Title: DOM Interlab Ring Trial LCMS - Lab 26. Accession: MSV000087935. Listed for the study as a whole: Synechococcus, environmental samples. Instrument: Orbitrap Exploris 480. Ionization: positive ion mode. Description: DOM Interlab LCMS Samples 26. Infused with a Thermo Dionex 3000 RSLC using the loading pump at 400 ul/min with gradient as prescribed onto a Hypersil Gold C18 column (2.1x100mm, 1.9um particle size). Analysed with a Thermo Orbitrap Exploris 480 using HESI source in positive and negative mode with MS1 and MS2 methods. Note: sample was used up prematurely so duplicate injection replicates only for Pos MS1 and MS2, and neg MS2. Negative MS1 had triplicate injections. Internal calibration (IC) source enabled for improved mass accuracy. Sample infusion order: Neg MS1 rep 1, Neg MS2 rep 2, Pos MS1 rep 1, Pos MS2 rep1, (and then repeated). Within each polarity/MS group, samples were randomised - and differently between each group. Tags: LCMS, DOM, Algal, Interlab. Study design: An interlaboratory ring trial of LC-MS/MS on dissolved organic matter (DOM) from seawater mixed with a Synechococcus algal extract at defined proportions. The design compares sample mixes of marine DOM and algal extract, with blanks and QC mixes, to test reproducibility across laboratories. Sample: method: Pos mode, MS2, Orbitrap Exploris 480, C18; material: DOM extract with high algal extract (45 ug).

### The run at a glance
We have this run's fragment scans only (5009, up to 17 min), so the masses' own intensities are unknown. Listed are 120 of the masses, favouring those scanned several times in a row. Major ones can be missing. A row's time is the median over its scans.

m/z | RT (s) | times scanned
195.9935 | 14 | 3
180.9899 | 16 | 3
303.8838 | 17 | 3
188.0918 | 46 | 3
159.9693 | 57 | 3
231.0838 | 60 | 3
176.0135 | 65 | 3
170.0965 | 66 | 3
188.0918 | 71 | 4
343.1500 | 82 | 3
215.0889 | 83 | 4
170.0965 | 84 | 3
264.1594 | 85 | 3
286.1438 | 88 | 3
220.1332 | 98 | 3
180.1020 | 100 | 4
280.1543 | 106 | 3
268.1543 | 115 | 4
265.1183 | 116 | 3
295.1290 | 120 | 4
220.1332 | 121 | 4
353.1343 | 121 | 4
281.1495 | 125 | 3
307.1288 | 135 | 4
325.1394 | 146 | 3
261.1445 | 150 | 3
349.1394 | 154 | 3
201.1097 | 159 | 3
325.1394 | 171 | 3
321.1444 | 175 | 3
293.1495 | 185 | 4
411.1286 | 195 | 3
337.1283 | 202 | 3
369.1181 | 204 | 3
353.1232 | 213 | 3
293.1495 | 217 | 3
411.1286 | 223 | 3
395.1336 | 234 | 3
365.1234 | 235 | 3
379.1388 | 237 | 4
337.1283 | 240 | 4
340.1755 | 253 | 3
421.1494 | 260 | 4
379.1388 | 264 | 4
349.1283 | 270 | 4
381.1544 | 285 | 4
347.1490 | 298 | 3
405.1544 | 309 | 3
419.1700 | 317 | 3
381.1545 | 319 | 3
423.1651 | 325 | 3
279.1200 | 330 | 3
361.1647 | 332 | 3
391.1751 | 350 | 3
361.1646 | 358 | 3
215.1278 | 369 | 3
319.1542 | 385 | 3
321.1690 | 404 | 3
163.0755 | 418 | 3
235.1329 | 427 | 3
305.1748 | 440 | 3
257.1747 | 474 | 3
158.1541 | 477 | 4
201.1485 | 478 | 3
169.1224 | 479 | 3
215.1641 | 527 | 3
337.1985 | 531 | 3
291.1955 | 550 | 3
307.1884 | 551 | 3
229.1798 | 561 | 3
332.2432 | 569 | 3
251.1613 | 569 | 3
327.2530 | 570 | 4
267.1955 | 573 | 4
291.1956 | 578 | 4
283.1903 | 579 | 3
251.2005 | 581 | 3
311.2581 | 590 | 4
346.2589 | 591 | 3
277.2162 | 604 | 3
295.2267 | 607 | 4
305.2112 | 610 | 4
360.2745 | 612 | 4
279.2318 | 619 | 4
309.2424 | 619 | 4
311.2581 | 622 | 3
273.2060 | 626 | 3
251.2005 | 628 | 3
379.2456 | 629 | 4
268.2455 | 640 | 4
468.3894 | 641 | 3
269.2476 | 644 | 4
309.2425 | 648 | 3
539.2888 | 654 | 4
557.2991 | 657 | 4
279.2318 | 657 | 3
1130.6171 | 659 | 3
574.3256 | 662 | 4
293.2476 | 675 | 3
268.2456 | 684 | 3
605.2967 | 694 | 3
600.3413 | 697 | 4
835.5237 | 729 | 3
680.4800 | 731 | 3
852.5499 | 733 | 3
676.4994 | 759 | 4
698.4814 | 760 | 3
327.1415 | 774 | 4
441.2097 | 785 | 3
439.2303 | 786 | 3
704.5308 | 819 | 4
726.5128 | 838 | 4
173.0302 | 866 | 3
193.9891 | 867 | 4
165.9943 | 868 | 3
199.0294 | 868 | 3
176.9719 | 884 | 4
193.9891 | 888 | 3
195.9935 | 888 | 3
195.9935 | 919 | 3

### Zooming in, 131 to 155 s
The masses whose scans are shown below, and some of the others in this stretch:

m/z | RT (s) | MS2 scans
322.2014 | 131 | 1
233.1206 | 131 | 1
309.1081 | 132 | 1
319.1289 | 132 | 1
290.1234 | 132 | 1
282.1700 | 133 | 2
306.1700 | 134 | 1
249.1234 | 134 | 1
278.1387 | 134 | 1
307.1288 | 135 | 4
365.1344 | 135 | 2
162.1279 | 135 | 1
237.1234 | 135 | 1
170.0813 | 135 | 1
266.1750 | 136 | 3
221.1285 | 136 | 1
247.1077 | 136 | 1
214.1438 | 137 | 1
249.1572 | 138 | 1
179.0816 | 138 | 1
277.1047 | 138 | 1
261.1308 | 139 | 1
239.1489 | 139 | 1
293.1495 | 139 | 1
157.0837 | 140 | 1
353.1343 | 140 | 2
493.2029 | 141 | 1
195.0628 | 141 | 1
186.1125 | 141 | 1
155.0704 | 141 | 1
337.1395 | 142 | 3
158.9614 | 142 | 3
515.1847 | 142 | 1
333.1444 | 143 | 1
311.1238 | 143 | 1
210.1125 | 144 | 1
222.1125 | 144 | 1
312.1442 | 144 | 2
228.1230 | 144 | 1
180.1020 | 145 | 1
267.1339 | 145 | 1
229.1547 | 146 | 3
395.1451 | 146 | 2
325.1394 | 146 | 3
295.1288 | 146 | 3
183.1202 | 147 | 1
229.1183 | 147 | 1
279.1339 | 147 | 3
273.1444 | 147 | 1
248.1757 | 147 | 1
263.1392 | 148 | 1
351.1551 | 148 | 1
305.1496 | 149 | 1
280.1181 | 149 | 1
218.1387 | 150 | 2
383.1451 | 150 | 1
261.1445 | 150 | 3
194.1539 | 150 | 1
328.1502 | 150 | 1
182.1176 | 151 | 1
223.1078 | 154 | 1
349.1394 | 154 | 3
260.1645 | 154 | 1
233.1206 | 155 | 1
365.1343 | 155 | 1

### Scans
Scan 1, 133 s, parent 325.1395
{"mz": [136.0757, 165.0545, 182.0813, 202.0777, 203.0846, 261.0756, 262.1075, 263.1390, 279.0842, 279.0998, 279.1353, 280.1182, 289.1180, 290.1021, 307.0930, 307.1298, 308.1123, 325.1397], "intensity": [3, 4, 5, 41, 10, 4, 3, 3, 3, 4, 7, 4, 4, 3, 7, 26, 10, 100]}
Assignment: The ion is C15H21N2O6+. This scan alone may not settle the call.

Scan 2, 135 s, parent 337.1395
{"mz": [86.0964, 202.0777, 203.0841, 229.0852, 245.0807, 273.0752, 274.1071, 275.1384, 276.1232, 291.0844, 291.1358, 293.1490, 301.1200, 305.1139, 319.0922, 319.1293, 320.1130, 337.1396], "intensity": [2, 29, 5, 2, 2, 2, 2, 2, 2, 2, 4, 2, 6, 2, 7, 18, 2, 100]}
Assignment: Tentative composition C16H21N2O6+.

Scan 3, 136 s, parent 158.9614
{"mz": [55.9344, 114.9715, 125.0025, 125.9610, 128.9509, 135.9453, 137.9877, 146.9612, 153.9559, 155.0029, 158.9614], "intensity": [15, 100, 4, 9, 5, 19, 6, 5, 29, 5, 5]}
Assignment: Reads as salt cluster ion. (p = 0.80)

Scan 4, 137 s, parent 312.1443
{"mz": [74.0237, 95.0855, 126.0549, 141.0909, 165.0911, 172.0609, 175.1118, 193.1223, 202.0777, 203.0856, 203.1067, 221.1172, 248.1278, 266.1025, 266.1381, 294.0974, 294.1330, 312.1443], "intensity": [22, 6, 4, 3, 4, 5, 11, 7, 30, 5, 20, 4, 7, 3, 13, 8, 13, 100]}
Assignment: Ion C15H22NO6+, likely [M+H]+ of C15H21NO6; structure open. (p = 0.93).
Annotated peaks: 74.0237 C2H4NO2+; 95.0855 C7H11+; 126.0549 C6H8NO2+; 141.0909 C8H13O2+; 165.0911 C10H13O2+; 172.0609 C7H10NO4+; 175.1118 C12H15O+; 193.1223 C12H17O2+; 203.1067 C13H15O2+; 221.1172 C13H17O3+ loss of C2H5NO3; 248.1278 C14H18NO3+ loss of CH2O2 + H2O; 266.1025 C13H16NO5+ loss of C2H6O; 266.1381 C14H20NO4+ loss of CH2O2; 294.1330 C15H20NO5+ loss of H2O; 312.1443 precursor
Candidates for C15H21NO6 [M+H]+, with the chance of each: Domoic acid, CC(=CC=CC(C)C(=O)O)C1CNC(C(=O)O)C1CC(=O)O (28%); not listed (72%)

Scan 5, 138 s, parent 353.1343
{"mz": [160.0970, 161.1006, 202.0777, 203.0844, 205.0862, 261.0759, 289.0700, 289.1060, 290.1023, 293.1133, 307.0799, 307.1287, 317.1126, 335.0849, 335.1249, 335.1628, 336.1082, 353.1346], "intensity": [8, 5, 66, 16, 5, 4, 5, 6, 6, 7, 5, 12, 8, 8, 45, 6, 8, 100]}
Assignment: Tentative composition C16H21N2O7+. The call may need more than this one scan.

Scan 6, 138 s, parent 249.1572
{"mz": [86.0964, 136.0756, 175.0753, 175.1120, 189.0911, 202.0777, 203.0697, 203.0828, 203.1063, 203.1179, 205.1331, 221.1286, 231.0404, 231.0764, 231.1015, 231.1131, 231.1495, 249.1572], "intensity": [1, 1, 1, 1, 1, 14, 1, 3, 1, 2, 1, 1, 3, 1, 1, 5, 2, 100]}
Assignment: The ion is C12H22N2NaO2+. Another ion of the same compound would help confirm this.

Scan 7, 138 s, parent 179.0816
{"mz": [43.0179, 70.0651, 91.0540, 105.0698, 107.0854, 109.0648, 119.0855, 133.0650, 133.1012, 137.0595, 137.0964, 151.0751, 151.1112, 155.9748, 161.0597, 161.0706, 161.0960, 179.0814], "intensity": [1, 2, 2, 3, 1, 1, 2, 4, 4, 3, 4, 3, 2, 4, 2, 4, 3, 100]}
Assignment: Tentative composition C9H11N2O2+.

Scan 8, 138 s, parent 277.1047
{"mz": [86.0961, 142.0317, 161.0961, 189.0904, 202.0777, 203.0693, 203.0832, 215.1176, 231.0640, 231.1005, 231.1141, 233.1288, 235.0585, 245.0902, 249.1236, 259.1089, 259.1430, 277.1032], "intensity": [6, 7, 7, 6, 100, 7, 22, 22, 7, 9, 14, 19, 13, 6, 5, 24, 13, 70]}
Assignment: The ion is C10H22KO6+. Another ion of the same compound would help confirm this.

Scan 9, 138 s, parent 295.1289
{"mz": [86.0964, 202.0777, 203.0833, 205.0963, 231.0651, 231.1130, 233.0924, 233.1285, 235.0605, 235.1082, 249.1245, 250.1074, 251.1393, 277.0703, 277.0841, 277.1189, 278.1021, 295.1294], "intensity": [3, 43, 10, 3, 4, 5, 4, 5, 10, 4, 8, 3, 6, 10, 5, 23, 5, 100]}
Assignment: Tentative composition C14H19N2O5+. The call may need more than this one scan.

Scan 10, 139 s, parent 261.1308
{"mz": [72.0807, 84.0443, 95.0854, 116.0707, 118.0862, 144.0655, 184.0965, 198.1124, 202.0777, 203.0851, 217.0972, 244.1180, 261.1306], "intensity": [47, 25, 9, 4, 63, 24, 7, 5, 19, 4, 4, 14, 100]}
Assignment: The ion is C10H22NaO6+. Another ion of the same compound would help confirm this. Much of the strong signal is not assigned to this ion.

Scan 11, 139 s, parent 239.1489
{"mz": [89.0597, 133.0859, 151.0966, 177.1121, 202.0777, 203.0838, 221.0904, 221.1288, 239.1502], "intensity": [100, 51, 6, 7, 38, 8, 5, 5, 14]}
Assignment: Ion C10H23O6+, likely [M+H]+ of C10H22O6; structure open. (p = 0.95).
Annotated peaks: 89.0597 C4H9O2+; 133.0859 C6H13O3+; 151.0966 C6H15O4+ loss of C4H8O2; 177.1121 C8H17O4+ loss of C2H6O2; 239.1502 precursor
Candidates for C10H22O6 [M+H]+, with the chance of each: pentaethylene glycol, OCCOCCOCCOCCOCCO (43%); not listed (57%)

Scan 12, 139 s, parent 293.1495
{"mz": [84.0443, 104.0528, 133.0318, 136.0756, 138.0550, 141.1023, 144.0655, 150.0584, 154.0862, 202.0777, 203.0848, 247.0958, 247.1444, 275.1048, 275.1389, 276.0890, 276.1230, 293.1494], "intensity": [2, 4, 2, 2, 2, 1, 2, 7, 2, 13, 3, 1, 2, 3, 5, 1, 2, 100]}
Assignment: Tentative composition C15H21N2O4+. The call may need more than this one scan.

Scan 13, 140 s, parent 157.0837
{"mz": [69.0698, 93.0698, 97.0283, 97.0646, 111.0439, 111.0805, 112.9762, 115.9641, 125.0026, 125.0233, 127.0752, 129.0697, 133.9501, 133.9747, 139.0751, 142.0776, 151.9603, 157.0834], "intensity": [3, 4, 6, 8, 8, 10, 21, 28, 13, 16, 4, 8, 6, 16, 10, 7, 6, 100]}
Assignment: Tentative composition C6H14NaO3+. The call may need more than this one scan.

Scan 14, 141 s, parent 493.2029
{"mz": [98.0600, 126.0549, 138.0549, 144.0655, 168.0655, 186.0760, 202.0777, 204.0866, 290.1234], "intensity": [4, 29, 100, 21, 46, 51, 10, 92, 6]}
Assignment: Ion C20H33N2O12+, likely [M+H]+ of C20H32N2O12; structure open. (p = 0.93). Class: Organooxygen compounds.
Annotated peaks: 98.0600 C5H8NO+; 126.0549 C6H8NO2+; 138.0549 C7H8NO2+; 144.0655 C6H10NO3+; 168.0655 C8H10NO3+; 186.0760 C8H12NO4+; 204.0866 C8H14NO5+; 290.1234 C12H20NO7+

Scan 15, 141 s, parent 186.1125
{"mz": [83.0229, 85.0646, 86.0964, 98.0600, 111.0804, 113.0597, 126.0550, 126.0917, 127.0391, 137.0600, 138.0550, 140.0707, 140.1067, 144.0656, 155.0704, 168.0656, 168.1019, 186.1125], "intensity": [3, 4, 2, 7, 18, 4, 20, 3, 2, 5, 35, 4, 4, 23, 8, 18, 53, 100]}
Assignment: The ion is C9H16NO3+. (p = 0.99).
Annotated peaks: 85.0646 C5H9O+; 86.0964 C5H12N+; 98.0600 C5H8NO+ loss of C4H8O2; 111.0804 C7H11O+ loss of C2H5NO2; 113.0597 C6H9O2+ loss of C3H7NO; 126.0550 C6H8NO2+ loss of C3H8O; 126.0917 C7H12NO+ loss of C2H4O2; 127.0391 C6H7O3+ loss of C3H9N; 137.0600 C8H9O2+; 138.0550 C7H8NO2+; 140.0707 C7H10NO2+ loss of C2H6O; 140.1067 C8H14NO+ loss of CH2O2; 144.0656 C6H10NO3+ loss of C3H6; 155.0704 C8H11O3+ loss of CH5N; 168.1019 C9H14NO2+ loss of H2O; 186.1125 precursor

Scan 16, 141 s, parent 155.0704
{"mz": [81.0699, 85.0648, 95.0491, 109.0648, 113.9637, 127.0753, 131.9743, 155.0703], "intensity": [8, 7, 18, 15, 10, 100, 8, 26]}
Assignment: The ion is C8H11O3+. (p = 1.00).
Annotated peaks: 81.0699 C6H9+ loss of C2H2O3; 85.0648 C5H9O+ loss of C3H2O2; 95.0491 C6H7O+ loss of C2H4O2; 109.0648 C7H9O+ loss of CH2O2; 127.0753 C7H11O2+ loss of CO; 155.0703 precursor

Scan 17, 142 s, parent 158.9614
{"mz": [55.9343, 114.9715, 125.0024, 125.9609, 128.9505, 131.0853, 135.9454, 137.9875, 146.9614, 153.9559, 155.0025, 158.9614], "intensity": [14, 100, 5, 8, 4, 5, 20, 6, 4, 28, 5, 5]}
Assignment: Reads as salt cluster ion. (p = 0.80)

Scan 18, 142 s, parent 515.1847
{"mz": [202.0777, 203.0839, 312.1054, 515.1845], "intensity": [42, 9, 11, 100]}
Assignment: Elutes with scan 14, and the two masses fit one molecule, C20H32N2O12, as [M+H]+ there and [M+Na]+ here. So this ion is probably C20H32N2NaO12+.
Annotated peaks: 312.1054 C12H19NNaO7+; 515.1845 precursor

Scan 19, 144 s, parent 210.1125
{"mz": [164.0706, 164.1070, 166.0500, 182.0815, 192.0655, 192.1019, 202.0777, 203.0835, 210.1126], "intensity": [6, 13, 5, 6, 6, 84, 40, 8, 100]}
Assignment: Ion C11H16NO3+, likely [M+H]+ of C11H15NO3; structure open. (p = 0.90).
Annotated peaks: 164.0706 C9H10NO2+ loss of C2H6O; 164.1070 C10H14NO+ loss of CH2O2; 166.0500 C8H8NO3+ loss of C3H8; 182.0815 C9H12NO3+ loss of C2H4; 192.1019 C11H14NO2+ loss of H2O; 210.1126 precursor

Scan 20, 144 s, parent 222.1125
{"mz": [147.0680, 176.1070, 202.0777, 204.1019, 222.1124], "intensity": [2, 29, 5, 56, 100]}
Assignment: Ion C12H16NO3+, likely [M+H]+ of C12H15NO3; structure open. (p = 0.91).
Annotated peaks: 176.1070 C11H14NO+ loss of CH2O2; 204.1019 C12H14NO2+ loss of H2O; 222.1124 precursor

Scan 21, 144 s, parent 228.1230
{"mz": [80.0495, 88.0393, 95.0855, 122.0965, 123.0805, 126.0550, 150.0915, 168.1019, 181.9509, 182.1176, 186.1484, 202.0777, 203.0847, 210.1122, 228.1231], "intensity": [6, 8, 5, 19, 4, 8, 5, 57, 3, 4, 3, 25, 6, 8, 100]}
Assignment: The ion is C11H18NO4+. (p = 1.00). Class: Carboxylic acids and derivatives.
Annotated peaks: 80.0495 C5H6N+; 88.0393 C3H6NO2+; 95.0855 C7H11+; 122.0965 C8H12N+; 126.0550 C6H8NO2+; 150.0915 C9H12NO+ loss of C2H6O3; 168.1019 C9H14NO2+ loss of C2H4O2; 182.1176 C10H16NO2+ loss of CH2O2; 210.1122 C11H16NO3+ loss of H2O; 228.1231 precursor

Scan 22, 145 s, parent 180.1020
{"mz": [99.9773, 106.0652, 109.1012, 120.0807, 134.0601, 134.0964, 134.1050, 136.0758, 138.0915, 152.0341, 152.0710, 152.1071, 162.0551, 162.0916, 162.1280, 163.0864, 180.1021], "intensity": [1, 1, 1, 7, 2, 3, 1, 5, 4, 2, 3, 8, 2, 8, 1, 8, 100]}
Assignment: Ion C10H14NO2+, likely [M+H]+ of C10H13NO2; structure open. (p = 0.81).
Annotated peaks: 106.0652 C7H8N+ loss of C3H6O2; 109.1012 C8H13+ loss of C2HNO2; 120.0807 C8H10N+ loss of C2H4O2; 134.0601 C8H8NO+ loss of C2H6O; 134.0964 C9H12N+ loss of CH2O2; 136.0758 C8H10NO+ loss of C2H4O; 138.0915 C8H12NO+ loss of C2H2O; 152.0710 C8H10NO2+ loss of C2H4; 152.1071 C9H14NO+ loss of CO; 162.0916 C10H12NO+ loss of H2O; 180.1021 precursor

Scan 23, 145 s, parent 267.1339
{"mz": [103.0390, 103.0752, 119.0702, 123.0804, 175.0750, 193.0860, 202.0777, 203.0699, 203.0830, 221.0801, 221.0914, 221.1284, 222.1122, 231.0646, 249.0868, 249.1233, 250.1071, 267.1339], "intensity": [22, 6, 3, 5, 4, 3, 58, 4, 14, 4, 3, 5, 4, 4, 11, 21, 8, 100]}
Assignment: The ion is C13H19N2O4+. This scan alone may not settle the call.

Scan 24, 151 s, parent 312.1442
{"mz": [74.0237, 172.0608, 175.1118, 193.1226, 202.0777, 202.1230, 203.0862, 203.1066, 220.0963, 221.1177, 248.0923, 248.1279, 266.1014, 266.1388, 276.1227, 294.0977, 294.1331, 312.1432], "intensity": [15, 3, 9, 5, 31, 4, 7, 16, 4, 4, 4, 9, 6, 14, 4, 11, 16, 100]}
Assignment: Ion C15H22NO6+, likely [M+H]+ of C15H21NO6; structure open. (p = 0.93).
Annotated peaks: 74.0237 C2H4NO2+; 172.0608 C7H10NO4+; 175.1118 C12H15O+; 193.1226 C12H17O2+; 202.1230 C13H16NO+; 203.1066 C13H15O2+; 220.0963 C12H14NO3+ loss of C3H8O3; 221.1177 C13H17O3+ loss of C2H5NO3; 248.0923 C13H14NO4+; 248.1279 C14H18NO3+ loss of CH2O2 + H2O; 266.1014 C13H16NO5+ loss of C2H6O; 266.1388 C14H20NO4+ loss of CH2O2; 276.1227 C15H18NO4+ loss of 2 H2O; 294.1331 C15H20NO5+ loss of H2O; 312.1432 precursor
Candidates for C15H21NO6 [M+H]+, with the chance of each: Domoic acid, CC(=CC=CC(C)C(=O)O)C1CNC(C(=O)O)C1CC(=O)O (28%); not listed (72%)

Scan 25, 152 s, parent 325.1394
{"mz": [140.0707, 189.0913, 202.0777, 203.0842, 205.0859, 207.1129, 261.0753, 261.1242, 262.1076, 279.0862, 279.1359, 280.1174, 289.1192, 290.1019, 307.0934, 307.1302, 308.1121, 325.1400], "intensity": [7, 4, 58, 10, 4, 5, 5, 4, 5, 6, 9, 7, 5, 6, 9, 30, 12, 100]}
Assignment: Tentative composition C15H21N2O6+. The call may need more than this one scan.

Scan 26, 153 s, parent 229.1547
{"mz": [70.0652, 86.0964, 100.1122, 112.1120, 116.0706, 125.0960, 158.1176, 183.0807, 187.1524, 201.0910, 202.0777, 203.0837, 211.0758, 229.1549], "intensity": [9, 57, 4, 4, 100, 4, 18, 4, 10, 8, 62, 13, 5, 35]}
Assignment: Tentatively H-Ile-Pro-OH, CCC(C)C(N)C(=O)N1CCCC1C(=O)O or a related isomer (C11H20N2O3, [M+H]+). (p = 0.57). Class: Carboxylic acids and derivatives.
Annotated peaks: 70.0652 C4H8N+; 86.0964 C5H12N+; 100.1122 C6H14N+; 112.1120 C7H14N+; 116.0706 C5H10NO2+; 125.0960 C8H13O+; 158.1176 C8H16NO2+ loss of C3H5NO; 229.1549 precursor
Candidates for C11H20N2O3 [M+H]+, with the chance of each: H-Ile-Pro-OH, CCC(C)C(N)C(=O)N1CCCC1C(=O)O (13%); Leucylproline, CC(C)CC(N)C(=O)N1CCCC1C(=O)O (7%); not listed (80%)

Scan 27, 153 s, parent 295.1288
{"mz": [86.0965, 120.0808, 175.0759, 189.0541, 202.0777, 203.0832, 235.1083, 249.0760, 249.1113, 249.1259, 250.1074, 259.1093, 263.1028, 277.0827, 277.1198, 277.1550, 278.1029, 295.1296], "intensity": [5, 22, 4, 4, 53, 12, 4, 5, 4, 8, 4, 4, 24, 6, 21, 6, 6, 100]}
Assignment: Tentative composition C14H19N2O5+. This scan alone may not settle the call.

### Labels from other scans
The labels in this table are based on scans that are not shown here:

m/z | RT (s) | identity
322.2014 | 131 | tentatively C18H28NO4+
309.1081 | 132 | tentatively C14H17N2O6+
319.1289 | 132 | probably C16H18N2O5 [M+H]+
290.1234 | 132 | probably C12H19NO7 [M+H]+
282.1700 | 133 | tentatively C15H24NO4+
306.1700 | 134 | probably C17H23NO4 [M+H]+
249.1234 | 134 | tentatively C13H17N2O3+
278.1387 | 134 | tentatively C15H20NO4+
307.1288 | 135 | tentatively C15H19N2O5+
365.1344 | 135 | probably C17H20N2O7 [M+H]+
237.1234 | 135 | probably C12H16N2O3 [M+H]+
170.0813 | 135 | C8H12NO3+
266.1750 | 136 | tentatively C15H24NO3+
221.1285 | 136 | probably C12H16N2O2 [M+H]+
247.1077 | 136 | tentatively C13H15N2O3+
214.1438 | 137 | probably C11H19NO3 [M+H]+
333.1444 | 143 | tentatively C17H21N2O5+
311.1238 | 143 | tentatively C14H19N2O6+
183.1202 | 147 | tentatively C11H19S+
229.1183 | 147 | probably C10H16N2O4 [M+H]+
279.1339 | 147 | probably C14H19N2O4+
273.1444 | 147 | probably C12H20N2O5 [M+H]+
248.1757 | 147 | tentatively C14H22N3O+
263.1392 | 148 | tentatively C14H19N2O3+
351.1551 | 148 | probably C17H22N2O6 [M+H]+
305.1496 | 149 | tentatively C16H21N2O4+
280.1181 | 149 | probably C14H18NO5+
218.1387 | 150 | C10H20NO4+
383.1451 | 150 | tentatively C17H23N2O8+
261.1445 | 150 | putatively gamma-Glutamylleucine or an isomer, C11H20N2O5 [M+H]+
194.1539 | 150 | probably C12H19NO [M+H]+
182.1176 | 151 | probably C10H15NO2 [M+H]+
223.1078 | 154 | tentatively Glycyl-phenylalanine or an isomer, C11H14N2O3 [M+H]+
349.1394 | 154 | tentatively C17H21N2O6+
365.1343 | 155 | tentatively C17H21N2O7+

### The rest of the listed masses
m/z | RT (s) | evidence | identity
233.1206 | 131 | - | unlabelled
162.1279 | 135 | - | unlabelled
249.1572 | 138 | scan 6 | probably C12H22N2NaO2+
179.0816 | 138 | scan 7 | tentatively C9H11N2O2+
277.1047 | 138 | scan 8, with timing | probably [M+K]+ of the molecule that gives 239.1489 (C10H22O6)
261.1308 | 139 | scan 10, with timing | probably [M+Na]+ of the molecule that gives 239.1489 (C10H22O6)
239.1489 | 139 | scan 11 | probably C10H22O6 [M+H]+
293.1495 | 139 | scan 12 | tentatively C15H21N2O4+
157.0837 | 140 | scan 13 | tentatively C6H14NaO3+
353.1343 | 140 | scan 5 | tentatively C16H21N2O7+
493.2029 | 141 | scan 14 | probably C20H32N2O12 [M+H]+
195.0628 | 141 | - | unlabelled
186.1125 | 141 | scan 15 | C9H16NO3+
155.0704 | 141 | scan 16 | C8H11O3+
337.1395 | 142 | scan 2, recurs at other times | tentatively C16H21N2O6+ (perhaps background, or a peak's tail)
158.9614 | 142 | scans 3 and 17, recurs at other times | probably a salt cluster ion (perhaps background, or a peak's tail)
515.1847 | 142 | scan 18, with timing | probably [M+Na]+ of the molecule that gives 493.2029 (C20H32N2O12)
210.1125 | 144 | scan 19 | probably C11H15NO3 [M+H]+
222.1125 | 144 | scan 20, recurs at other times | probably C12H15NO3 [M+H]+ (perhaps background, or a peak's tail)
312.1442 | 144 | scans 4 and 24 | probably C15H21NO6 [M+H]+
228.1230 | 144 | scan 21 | C11H18NO4+
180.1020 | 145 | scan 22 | probably C10H13NO2 [M+H]+
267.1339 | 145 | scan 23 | probably C13H19N2O4+
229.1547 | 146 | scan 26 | tentatively H-Ile-Pro-OH or an isomer, C11H20N2O3 [M+H]+
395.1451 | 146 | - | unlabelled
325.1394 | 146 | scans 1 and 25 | probably C15H21N2O6+
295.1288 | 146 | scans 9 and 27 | tentatively C14H19N2O5+
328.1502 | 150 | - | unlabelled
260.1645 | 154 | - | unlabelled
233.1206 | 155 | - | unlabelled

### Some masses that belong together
- At 139 s, 3 masses probably come from one molecule, C10H22O6: 239.1489 [M+H]+, 261.1308 [M+Na]+ and 277.1047 [M+K]+.
- At 141 s, 2 masses probably come from one molecule, C20H32N2O12: 493.2029 [M+H]+ and 515.1847 [M+Na]+.